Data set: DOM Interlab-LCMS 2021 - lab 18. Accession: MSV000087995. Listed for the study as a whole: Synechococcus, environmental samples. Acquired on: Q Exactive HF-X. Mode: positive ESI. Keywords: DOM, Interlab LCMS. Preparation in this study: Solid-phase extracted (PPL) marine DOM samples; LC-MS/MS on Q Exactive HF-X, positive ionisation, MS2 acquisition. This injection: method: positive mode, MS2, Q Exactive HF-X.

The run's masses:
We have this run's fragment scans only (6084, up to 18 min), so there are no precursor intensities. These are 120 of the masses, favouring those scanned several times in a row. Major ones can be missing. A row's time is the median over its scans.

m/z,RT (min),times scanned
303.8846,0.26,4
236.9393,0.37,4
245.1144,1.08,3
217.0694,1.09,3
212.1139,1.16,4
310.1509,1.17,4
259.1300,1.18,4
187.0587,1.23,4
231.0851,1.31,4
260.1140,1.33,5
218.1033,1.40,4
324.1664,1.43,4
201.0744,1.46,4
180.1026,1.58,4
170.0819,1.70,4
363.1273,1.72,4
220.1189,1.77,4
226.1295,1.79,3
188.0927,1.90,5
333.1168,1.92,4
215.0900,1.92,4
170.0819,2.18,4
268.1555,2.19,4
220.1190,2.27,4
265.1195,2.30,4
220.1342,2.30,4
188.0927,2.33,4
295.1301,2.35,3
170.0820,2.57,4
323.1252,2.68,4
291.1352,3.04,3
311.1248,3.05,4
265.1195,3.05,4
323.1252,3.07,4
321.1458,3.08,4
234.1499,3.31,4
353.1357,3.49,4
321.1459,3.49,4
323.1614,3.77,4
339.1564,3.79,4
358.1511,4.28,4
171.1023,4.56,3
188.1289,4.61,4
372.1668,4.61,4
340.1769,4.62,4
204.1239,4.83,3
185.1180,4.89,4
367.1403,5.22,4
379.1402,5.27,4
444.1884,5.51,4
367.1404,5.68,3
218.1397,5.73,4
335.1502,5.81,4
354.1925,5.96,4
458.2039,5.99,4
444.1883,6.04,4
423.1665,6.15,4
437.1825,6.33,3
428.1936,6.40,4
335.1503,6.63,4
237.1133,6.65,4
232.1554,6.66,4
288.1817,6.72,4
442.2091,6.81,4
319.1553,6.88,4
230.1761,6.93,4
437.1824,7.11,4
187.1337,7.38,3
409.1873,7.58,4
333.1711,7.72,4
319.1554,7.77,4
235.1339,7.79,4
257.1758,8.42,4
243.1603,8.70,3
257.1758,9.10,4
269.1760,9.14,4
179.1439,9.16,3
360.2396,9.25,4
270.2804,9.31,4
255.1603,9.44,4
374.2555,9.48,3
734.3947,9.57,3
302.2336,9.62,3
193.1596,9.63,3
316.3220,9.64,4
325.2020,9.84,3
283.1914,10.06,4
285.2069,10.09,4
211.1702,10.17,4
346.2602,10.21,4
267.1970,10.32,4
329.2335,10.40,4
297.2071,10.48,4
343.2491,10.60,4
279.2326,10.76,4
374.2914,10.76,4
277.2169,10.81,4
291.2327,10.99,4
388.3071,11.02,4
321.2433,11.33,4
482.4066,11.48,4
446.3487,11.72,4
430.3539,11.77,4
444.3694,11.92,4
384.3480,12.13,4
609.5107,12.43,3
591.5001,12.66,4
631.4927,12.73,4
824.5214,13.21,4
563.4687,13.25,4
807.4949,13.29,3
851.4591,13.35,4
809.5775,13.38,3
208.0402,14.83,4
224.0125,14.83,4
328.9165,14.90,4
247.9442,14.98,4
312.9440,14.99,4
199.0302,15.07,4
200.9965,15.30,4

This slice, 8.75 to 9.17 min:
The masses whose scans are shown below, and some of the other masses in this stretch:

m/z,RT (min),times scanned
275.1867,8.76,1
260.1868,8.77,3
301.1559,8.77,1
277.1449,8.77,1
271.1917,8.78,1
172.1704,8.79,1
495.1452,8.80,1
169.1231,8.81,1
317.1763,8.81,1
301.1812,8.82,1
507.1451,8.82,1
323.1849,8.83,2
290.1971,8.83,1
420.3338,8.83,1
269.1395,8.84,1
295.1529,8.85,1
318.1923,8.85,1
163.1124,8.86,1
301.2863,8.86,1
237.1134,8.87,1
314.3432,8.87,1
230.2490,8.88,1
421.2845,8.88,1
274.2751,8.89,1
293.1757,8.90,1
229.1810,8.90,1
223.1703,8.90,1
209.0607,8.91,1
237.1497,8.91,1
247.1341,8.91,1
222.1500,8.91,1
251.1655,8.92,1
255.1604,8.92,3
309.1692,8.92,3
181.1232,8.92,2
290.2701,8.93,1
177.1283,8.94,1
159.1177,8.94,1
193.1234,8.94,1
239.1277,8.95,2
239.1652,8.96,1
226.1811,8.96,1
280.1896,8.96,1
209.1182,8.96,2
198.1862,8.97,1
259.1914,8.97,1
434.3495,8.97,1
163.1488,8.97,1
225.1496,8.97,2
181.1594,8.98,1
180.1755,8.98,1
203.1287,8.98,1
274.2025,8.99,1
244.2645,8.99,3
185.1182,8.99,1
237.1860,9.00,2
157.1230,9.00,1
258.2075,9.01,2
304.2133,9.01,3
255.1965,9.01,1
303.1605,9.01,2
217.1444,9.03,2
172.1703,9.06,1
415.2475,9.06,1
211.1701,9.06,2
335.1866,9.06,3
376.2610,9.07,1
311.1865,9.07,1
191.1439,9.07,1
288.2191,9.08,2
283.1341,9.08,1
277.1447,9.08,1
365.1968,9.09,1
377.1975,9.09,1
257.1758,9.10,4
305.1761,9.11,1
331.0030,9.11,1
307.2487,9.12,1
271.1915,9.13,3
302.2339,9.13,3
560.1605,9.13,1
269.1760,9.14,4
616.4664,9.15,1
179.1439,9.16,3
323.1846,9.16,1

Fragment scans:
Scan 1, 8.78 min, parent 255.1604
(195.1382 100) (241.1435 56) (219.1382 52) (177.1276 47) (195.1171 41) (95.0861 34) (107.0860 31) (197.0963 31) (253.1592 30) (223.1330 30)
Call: Ion formula probably C14H23O4+.
Possible structures for C14H22O4 [M+H]+ (probability):
  aspergillide A, CC1CCCC=CC2CCC(O)C(CC(=O)O1)O2: 14%
  CC1CCC2C(C)OC3OC4(C)CCC1C32OO4: 3%
  something else: 83%
Annotated peaks:
  m/z 95.0861 C7H11+
  m/z 107.0860 C8H11+
  m/z 177.1276 C12H17O+
  m/z 195.1382 C12H19O2+
  m/z 219.1382 C14H19O2+
  m/z 223.1330 C13H19O3+
  m/z 241.1435 C13H21O4+

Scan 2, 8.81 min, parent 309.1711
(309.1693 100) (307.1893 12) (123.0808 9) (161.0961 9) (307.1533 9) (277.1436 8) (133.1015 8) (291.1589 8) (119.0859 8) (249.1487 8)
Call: C17H25O5+; most likely C17H24O5 as [M+H]+. No structure assigned.
Annotated peaks:
  m/z 119.0859 C9H11+
  m/z 123.0808 C8H11O+
  m/z 133.1015 C10H13+
  m/z 161.0961 C11H13O+
  m/z 249.1487 C15H21O3+
  m/z 277.1436 C16H21O4+
  m/z 291.1589 C17H23O4+
  m/z 309.1693 C17H25O5+ precursor

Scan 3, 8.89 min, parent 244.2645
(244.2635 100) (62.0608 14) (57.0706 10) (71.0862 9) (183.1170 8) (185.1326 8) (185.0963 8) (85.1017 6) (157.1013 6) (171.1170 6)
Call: C15H34NO+; most likely C15H33NO as [M+H]+. No structure assigned.

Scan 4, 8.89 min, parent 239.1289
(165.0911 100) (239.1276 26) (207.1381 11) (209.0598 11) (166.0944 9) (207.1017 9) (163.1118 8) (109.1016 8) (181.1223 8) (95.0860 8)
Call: C13H19O4+; most likely C13H18O4 as [M+H]+. No structure assigned.
Annotated peaks:
  m/z 95.0860 C7H11+
  m/z 109.1016 C8H13+
  m/z 163.1118 C11H15O+
  m/z 165.0911 C10H13O2+
  m/z 181.1223 C11H17O2+
  m/z 207.1017 C12H15O3+
  m/z 239.1276 C13H19O4+ precursor

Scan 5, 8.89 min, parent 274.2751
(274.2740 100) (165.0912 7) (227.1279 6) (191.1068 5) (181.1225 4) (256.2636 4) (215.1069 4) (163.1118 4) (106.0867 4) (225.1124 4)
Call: Ion formula probably C16H36NO2+.

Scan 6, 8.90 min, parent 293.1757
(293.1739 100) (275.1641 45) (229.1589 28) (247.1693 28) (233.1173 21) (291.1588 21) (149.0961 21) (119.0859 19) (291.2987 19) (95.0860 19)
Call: Ion formula C17H25O4+; adduct and structure open.
Annotated peaks:
  m/z 95.0860 C7H11+
  m/z 119.0859 C9H11+
  m/z 149.0961 C10H13O+
  m/z 229.1589 C16H21O+
  m/z 233.1173 C14H17O3+
  m/z 247.1693 C16H23O2+
  m/z 275.1641 C17H23O3+
  m/z 293.1739 C17H25O4+ precursor

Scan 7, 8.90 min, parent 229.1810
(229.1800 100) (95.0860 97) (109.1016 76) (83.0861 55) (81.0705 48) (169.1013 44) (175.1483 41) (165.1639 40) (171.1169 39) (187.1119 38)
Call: Ion formula probably C13H25O3+.
Annotated peaks:
  m/z 81.0705 C6H9+
  m/z 83.0861 C6H11+
  m/z 95.0860 C7H11+
  m/z 109.1016 C8H13+
  m/z 165.1639 C12H21+
  m/z 175.1483 C13H19+
  m/z 229.1800 C13H25O3+ precursor

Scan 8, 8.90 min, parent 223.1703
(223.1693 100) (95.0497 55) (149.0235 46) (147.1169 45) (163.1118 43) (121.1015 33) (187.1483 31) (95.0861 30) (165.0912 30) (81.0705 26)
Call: Ion formula C14H23O2+; adduct and structure open.
Annotated peaks:
  m/z 81.0705 C6H9+
  m/z 95.0497 C6H7O+
  m/z 95.0861 C7H11+
  m/z 121.1015 C9H13+
  m/z 147.1169 C11H15+
  m/z 163.1118 C11H15O+
  m/z 165.0912 C10H13O2+
  m/z 187.1483 C14H19+
  m/z 223.1693 C14H23O2+ precursor

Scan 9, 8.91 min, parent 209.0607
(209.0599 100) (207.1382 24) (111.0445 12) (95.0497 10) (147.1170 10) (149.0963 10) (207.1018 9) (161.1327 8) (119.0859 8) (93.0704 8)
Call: No formula scored well. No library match.

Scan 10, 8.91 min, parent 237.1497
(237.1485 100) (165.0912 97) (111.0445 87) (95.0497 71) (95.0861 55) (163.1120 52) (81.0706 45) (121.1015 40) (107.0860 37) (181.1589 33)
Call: Ion formula C14H21O3+; adduct and structure open.
Annotated peaks:
  m/z 81.0706 C6H9+
  m/z 95.0497 C6H7O+
  m/z 95.0861 C7H11+
  m/z 107.0860 C8H11+
  m/z 111.0445 C6H7O2+
  m/z 121.1015 C9H13+
  m/z 163.1120 C11H15O+
  m/z 165.0912 C10H13O2+
  m/z 181.1589 C12H21O+
  m/z 237.1485 C14H21O3+ precursor

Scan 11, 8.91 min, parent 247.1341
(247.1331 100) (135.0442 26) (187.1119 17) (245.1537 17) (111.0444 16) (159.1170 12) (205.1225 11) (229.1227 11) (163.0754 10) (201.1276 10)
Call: Ion formula C15H19O3+; adduct and structure open.
Annotated peaks:
  m/z 111.0444 C6H7O2+
  m/z 135.0442 C8H7O2+
  m/z 159.1170 C12H15+
  m/z 163.0754 C10H11O2+
  m/z 187.1119 C13H15O+
  m/z 201.1276 C14H17O+
  m/z 205.1225 C13H17O2+
  m/z 229.1227 C15H17O2+
  m/z 247.1331 C15H19O3+ precursor

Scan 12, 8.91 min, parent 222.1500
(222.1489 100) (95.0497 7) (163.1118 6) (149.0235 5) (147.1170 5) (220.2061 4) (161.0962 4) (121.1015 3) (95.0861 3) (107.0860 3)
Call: Ion formula probably C13H20NO2+.
Annotated peaks:
  m/z 95.0497 C6H7O+
  m/z 95.0861 C7H11+
  m/z 107.0860 C8H11+
  m/z 121.1015 C9H13+
  m/z 147.1170 C11H15+
  m/z 161.0962 C11H13O+
  m/z 163.1118 C11H15O+
  m/z 222.1489 C13H20NO2+ precursor

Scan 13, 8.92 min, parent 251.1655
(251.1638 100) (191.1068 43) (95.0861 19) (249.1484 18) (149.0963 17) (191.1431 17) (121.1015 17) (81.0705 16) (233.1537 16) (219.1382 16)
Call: Ion formula C15H23O3+; adduct and structure open.
Annotated peaks:
  m/z 81.0705 C6H9+
  m/z 95.0861 C7H11+
  m/z 121.1015 C9H13+
  m/z 149.0963 C10H13O+
  m/z 191.1068 C12H15O2+
  m/z 191.1431 C13H19O+
  m/z 219.1382 C14H19O2+
  m/z 233.1537 C15H21O2+
  m/z 251.1638 C15H23O3+ precursor

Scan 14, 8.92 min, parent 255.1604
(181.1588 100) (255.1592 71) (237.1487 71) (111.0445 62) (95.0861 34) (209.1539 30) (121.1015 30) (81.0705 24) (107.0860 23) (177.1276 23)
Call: Ion formula C14H23O4+; adduct and structure open.
Annotated peaks:
  m/z 81.0705 C6H9+
  m/z 95.0861 C7H11+
  m/z 107.0860 C8H11+
  m/z 111.0445 C6H7O2+
  m/z 121.1015 C9H13+
  m/z 177.1276 C12H17O+
  m/z 181.1588 C12H21O+
  m/z 209.1539 C13H21O2+
  m/z 237.1487 C14H21O3+
  m/z 255.1592 C14H23O4+ precursor

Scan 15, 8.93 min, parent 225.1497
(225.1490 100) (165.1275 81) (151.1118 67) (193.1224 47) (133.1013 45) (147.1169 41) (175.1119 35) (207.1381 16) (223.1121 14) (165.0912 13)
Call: Ion formula C13H21O3+; adduct and structure open.
Annotated peaks:
  m/z 133.1013 C10H13+
  m/z 147.1169 C11H15+
  m/z 151.1118 C10H15O+
  m/z 165.0912 C10H13O2+
  m/z 165.1275 C11H17O+
  m/z 175.1119 C12H15O+
  m/z 193.1224 C12H17O2+
  m/z 207.1381 C13H19O2+
  m/z 225.1490 C13H21O3+ precursor

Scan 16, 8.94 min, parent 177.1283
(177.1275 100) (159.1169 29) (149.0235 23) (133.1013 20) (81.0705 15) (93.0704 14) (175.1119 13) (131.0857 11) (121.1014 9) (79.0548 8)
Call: Ion formula C12H17O+; adduct and structure open.
Annotated peaks:
  m/z 79.0548 C6H7+
  m/z 81.0705 C6H9+
  m/z 93.0704 C7H9+
  m/z 121.1014 C9H13+
  m/z 131.0857 C10H11+
  m/z 133.1013 C10H13+
  m/z 159.1169 C12H15+
  m/z 177.1275 C12H17O+ precursor

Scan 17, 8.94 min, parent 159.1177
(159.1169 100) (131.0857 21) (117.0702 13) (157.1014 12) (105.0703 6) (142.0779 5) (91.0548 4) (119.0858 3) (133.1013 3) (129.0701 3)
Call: Ion formula C12H15+; adduct and structure open.
Annotated peaks:
  m/z 91.0548 C7H7+
  m/z 105.0703 C8H9+
  m/z 117.0702 C9H9+
  m/z 119.0858 C9H11+
  m/z 129.0701 C10H9+
  m/z 131.0857 C10H11+
  m/z 133.1013 C10H13+
  m/z 159.1169 C12H15+ precursor

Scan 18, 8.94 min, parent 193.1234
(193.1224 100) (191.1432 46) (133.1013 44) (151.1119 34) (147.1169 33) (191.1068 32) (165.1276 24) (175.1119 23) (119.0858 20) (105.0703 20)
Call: Ion formula C12H17O2+; adduct and structure open.
Annotated peaks:
  m/z 105.0703 C8H9+
  m/z 119.0858 C9H11+
  m/z 133.1013 C10H13+
  m/z 147.1169 C11H15+
  m/z 151.1119 C10H15O+
  m/z 165.1276 C11H17O+
  m/z 175.1119 C12H15O+
  m/z 193.1224 C12H17O2+ precursor

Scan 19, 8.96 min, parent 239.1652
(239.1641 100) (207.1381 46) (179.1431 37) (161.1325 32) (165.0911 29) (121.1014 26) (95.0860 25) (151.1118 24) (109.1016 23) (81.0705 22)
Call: Ion formula C14H23O3+; adduct and structure open.
Annotated peaks:
  m/z 81.0705 C6H9+
  m/z 95.0860 C7H11+
  m/z 109.1016 C8H13+
  m/z 121.1014 C9H13+
  m/z 151.1118 C10H15O+
  m/z 161.1325 C12H17+
  m/z 165.0911 C10H13O2+
  m/z 179.1431 C12H19O+
  m/z 207.1381 C13H19O2+
  m/z 239.1641 C14H23O3+ precursor

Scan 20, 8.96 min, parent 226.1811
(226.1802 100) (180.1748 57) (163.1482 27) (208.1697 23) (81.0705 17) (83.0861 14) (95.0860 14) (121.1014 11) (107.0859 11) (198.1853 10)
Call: Ion formula C13H24NO2+; adduct and structure open.
Annotated peaks:
  m/z 81.0705 C6H9+
  m/z 83.0861 C6H11+
  m/z 95.0860 C7H11+
  m/z 107.0859 C8H11+
  m/z 121.1014 C9H13+
  m/z 163.1482 C12H19+
  m/z 180.1748 C12H22N+
  m/z 198.1853 C12H24NO+
  m/z 208.1697 C13H22NO+
  m/z 226.1802 C13H24NO2+ precursor

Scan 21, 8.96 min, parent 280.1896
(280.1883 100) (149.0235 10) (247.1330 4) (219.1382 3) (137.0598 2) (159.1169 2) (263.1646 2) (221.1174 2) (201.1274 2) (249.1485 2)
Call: Ion formula C14H27NNaO3+; adduct and structure open. This ion alone may not settle the call.

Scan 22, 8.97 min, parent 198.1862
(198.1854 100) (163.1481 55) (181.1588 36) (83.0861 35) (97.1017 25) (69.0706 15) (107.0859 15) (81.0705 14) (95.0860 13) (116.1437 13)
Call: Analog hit: 12-Hydroxy lauric acid | O=C(O)CCCCCCCCCCCO | [M+H-H2O]+ | delta -0.9840 | +HN -O. Ion formula C12H24NO+. Probably O replaced by NH (such as acid to amide); the site is not known. Treat the relationship as a lead only.
Annotated peaks:
  m/z 69.0706 C5H9+
  m/z 81.0705 C6H9+
  m/z 83.0861 C6H11+
  m/z 95.0860 C7H11+
  m/z 97.1017 C7H13+
  m/z 107.0859 C8H11+
  m/z 163.1481 C12H19+
  m/z 181.1588 C12H21O+
  m/z 198.1854 C12H24NO+ precursor

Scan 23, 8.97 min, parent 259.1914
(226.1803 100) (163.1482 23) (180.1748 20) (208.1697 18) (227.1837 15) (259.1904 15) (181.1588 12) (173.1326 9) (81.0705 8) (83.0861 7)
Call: C14H27O4+; most likely C14H26O4 as [M+H]+. No structure assigned. Much of the strong signal is not assigned to this ion.

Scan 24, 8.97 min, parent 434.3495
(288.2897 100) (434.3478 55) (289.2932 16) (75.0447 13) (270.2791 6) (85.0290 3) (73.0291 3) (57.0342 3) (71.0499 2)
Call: Ion formula C23H48NO6+; adduct and structure open.
Annotated peaks:
  m/z 75.0447 C3H7O2+
  m/z 270.2791 C17H36NO+
  m/z 288.2897 C17H38NO2+
  m/z 434.3478 C23H48NO6+ precursor

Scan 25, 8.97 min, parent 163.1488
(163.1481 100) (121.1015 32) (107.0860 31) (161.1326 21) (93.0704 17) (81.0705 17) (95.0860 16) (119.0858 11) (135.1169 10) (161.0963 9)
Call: Ion formula C12H19+; adduct and structure open.
Annotated peaks:
  m/z 81.0705 C6H9+
  m/z 93.0704 C7H9+
  m/z 95.0860 C7H11+
  m/z 107.0860 C8H11+
  m/z 119.0858 C9H11+
  m/z 121.1015 C9H13+
  m/z 135.1169 C10H15+
  m/z 163.1481 C12H19+ precursor

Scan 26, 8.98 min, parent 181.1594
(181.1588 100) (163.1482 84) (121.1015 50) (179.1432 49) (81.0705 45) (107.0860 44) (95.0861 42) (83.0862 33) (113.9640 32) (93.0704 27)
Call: Level 4: C12H21O+.
Annotated peaks:
  m/z 81.0705 C6H9+
  m/z 83.0862 C6H11+
  m/z 93.0704 C7H9+
  m/z 95.0861 C7H11+
  m/z 107.0860 C8H11+
  m/z 121.1015 C9H13+
  m/z 163.1482 C12H19+
  m/z 181.1588 C12H21O+ precursor

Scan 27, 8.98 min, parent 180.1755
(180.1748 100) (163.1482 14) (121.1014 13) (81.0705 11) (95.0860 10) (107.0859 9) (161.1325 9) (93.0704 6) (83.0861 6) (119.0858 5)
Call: C12H22N+; most likely C12H21N as [M+H]+. No structure assigned.
Annotated peaks:
  m/z 81.0705 C6H9+
  m/z 83.0861 C6H11+
  m/z 93.0704 C7H9+
  m/z 95.0860 C7H11+
  m/z 107.0859 C8H11+
  m/z 121.1014 C9H13+
  m/z 163.1482 C12H19+
  m/z 180.1748 C12H22N+ precursor

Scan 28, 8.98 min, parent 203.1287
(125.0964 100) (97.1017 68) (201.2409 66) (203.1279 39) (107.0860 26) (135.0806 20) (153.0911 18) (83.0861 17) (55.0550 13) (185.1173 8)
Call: Ion formula C10H19O4+; adduct and structure open. Possibly formed in the source.
Annotated peaks:
  m/z 55.0550 C4H7+
  m/z 83.0861 C6H11+
  m/z 97.1017 C7H13+
  m/z 107.0860 C8H11+
  m/z 125.0964 C8H13O+
  m/z 135.0806 C9H11O+
  m/z 153.0911 C9H13O2+
  m/z 185.1173 C10H17O3+
  m/z 203.1279 C10H19O4+ precursor

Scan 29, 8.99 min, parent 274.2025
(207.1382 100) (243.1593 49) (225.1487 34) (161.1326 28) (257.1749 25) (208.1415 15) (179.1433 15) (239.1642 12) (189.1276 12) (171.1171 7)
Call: Ion formula C14H28NO4+; adduct and structure open.
Annotated peaks:
  m/z 161.1326 C12H17+
  m/z 171.1171 C13H15+
  m/z 179.1433 C12H19O+
  m/z 189.1276 C13H17O+
  m/z 207.1382 C13H19O2+
  m/z 225.1487 C13H21O3+
  m/z 239.1642 C14H23O3+
  m/z 243.1593 C13H23O4+
  m/z 257.1749 C14H25O4+

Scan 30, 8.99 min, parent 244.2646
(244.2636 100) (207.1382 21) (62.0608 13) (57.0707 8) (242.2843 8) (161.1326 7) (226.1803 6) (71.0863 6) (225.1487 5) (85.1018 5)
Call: Ion formula C15H34NO+; adduct and structure open.

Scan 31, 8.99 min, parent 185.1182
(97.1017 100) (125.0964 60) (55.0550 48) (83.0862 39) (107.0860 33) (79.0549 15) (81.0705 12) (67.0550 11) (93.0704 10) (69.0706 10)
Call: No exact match. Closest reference: Azelaic acid, O=C(O)CCCCCCCC(=O)O ([M+H-H2O]+ 171.1016), shifted by +14.0157 (+CH2). Ion formula C10H17O3+. Likely change: one more CH2 (methylated form or homolog). The formula is firmer than the structure.
Annotated peaks:
  m/z 55.0550 C4H7+
  m/z 67.0550 C5H7+
  m/z 69.0706 C5H9+
  m/z 79.0549 C6H7+
  m/z 81.0705 C6H9+
  m/z 83.0862 C6H11+
  m/z 93.0704 C7H9+
  m/z 97.1017 C7H13+
  m/z 107.0860 C8H11+
  m/z 125.0964 C8H13O+

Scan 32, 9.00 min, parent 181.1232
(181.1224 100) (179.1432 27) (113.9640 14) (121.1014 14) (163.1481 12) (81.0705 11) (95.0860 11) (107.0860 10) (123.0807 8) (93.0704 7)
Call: C11H17O2+; most likely C11H16O2 as [M+H]+. No structure assigned.
Annotated peaks:
  m/z 81.0705 C6H9+
  m/z 93.0704 C7H9+
  m/z 95.0860 C7H11+
  m/z 107.0860 C8H11+
  m/z 121.1014 C9H13+
  m/z 123.0807 C8H11O+
  m/z 181.1224 C11H17O2+ precursor

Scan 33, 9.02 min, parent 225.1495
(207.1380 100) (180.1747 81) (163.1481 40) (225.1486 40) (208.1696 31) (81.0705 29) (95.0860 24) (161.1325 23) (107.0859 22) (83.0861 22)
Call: C13H21O3+; most likely C13H20O3 as [M+H]+. No structure assigned.
Annotated peaks:
  m/z 81.0705 C6H9+
  m/z 83.0861 C6H11+
  m/z 95.0860 C7H11+
  m/z 107.0859 C8H11+
  m/z 161.1325 C12H17+
  m/z 163.1481 C12H19+
  m/z 207.1380 C13H19O2+
  m/z 225.1486 C13H21O3+ precursor

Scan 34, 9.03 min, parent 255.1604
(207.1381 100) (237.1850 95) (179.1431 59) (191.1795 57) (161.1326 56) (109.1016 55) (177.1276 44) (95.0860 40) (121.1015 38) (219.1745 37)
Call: Ion formula probably C14H23O4+.
Possible structures for C14H22O4 [M+H]+ (probability):
  aspergillide A, CC1CCCC=CC2CCC(O)C(CC(=O)O1)O2: 12%
  COC(=O)C1C(=O)OC(C)(C)C2CCC(C)CC12: 4%
  CC(=O)OCC1C(C)C=CC(C)C1COC(C)=O: 3%
  something else: 81%
Annotated peaks:
  m/z 95.0860 C7H11+
  m/z 109.1016 C8H13+
  m/z 121.1015 C9H13+
  m/z 161.1326 C12H17+
  m/z 177.1276 C12H17O+
  m/z 179.1431 C12H19O+
  m/z 207.1381 C13H19O2+

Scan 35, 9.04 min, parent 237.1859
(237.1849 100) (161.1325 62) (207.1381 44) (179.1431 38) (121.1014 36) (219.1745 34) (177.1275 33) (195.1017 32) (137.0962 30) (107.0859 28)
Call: Ion formula C15H25O2+; adduct and structure open.
Annotated peaks:
  m/z 107.0859 C8H11+
  m/z 121.1014 C9H13+
  m/z 137.0962 C9H13O+
  m/z 161.1325 C12H17+
  m/z 177.1275 C12H17O+
  m/z 179.1431 C12H19O+
  m/z 207.1381 C13H19O2+
  m/z 219.1745 C15H23O+
  m/z 237.1849 C15H25O2+ precursor

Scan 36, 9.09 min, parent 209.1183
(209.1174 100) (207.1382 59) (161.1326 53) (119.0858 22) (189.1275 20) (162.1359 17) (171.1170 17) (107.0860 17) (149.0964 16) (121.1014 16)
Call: Ion formula C12H17O3+; adduct and structure open.
Annotated peaks:
  m/z 107.0860 C8H11+
  m/z 119.0858 C9H11+
  m/z 121.1014 C9H13+
  m/z 149.0964 C10H13O+
  m/z 209.1174 C12H17O3+ precursor

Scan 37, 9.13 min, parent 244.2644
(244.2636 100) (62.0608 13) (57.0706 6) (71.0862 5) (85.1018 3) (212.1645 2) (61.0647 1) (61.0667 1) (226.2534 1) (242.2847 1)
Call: C15H34NO+; most likely C15H33NO as [M+H]+. No structure assigned.
Possible structures for C15H33NO [M+H]+ (probability):
  2-(tridecan-2-ylamino)ethanol, CCCCCCCCCCCC(C)NCCO: 15%
  something else: 85%
Annotated peaks:
  m/z 57.0706 C4H9+
  m/z 61.0647 C3H9O+
  m/z 62.0608 C2H8NO+
  m/z 71.0862 C5H11+
  m/z 85.1018 C6H13+
  m/z 226.2534 C15H32N+
  m/z 244.2636 C15H34NO+ precursor

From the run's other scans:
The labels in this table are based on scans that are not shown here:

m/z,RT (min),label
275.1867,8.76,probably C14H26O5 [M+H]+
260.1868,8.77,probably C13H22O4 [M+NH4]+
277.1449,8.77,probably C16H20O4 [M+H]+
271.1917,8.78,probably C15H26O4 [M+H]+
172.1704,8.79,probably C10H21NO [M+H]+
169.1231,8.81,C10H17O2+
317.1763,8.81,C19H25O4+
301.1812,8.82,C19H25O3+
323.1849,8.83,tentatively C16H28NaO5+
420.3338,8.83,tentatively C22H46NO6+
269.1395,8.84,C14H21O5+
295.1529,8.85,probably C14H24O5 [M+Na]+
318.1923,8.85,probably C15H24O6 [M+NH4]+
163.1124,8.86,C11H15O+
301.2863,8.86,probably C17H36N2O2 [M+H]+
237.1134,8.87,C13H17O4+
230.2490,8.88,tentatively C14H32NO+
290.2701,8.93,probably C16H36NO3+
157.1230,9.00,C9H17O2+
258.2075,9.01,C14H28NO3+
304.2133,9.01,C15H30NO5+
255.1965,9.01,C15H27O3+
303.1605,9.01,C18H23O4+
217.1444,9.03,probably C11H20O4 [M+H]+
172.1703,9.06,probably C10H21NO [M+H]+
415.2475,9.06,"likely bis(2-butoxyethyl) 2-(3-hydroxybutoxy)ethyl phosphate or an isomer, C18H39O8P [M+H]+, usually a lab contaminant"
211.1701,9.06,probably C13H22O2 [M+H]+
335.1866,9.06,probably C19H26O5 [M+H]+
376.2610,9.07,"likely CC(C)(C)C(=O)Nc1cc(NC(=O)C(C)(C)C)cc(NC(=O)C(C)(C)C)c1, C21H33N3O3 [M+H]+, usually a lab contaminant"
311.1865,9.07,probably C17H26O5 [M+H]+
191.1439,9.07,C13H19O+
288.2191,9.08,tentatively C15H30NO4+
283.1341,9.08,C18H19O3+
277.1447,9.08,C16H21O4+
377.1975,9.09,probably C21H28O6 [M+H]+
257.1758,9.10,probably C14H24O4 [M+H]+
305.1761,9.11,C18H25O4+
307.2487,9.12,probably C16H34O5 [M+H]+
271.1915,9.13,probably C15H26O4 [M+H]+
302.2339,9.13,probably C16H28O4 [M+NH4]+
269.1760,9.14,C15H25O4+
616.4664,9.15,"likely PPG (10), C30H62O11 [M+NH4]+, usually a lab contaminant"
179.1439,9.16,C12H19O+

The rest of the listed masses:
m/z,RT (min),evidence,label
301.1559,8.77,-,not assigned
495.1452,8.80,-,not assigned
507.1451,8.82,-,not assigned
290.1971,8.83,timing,probably [M+NH4]+ of the molecule that gives 295.1529 (C14H24O5)
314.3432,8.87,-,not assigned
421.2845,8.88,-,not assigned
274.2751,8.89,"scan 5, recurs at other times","tentatively C16H36NO2+ (perhaps background, or a peak's tail)"
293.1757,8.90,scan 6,C17H25O4+
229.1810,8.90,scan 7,tentatively C13H25O3+
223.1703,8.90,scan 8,C14H23O2+
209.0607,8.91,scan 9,not assigned
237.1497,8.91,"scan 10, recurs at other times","C14H21O3+ (perhaps background, or a peak's tail)"
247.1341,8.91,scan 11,C15H19O3+
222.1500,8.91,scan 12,tentatively C13H20NO2+
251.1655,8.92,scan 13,C15H23O3+
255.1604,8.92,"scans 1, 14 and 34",tentatively C14H23O4+
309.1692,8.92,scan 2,probably C17H24O5 [M+H]+
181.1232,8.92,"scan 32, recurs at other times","probably C11H16O2 [M+H]+ (perhaps background, or a peak's tail)"
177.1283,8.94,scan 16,C12H17O+
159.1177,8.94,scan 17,C12H15+
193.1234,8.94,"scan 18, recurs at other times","C12H17O2+ (perhaps background, or a peak's tail)"
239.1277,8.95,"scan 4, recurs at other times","probably C13H18O4 [M+H]+ (perhaps background, or a peak's tail)"
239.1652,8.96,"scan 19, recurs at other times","C14H23O3+ (perhaps background, or a peak's tail)"
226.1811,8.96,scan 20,C13H24NO2+
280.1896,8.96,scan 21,probably C14H27NNaO3+
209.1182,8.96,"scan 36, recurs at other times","C12H17O3+ (perhaps background, or a peak's tail)"
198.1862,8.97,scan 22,C12H24NO+
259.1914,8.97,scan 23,probably C14H26O4 [M+H]+ (the spectrum may be mixed)
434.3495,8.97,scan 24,C23H48NO6+
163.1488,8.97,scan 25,C12H19+
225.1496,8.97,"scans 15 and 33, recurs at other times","probably C13H20O3 [M+H]+ (perhaps background, or a peak's tail)"
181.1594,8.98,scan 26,C12H21O+
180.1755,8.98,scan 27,probably C12H21N [M+H]+
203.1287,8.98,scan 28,C10H19O4+
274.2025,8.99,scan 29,C14H28NO4+
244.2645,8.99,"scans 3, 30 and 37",probably C15H33NO [M+H]+
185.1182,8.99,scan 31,C10H17O3+
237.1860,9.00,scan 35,C15H25O2+
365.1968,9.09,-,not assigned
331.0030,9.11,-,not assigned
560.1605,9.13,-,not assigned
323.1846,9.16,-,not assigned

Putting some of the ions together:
- At 8.85 min, 2 masses probably come from one molecule, C14H24O5: 295.1529 [M+Na]+ and 290.1971 [M+NH4]+.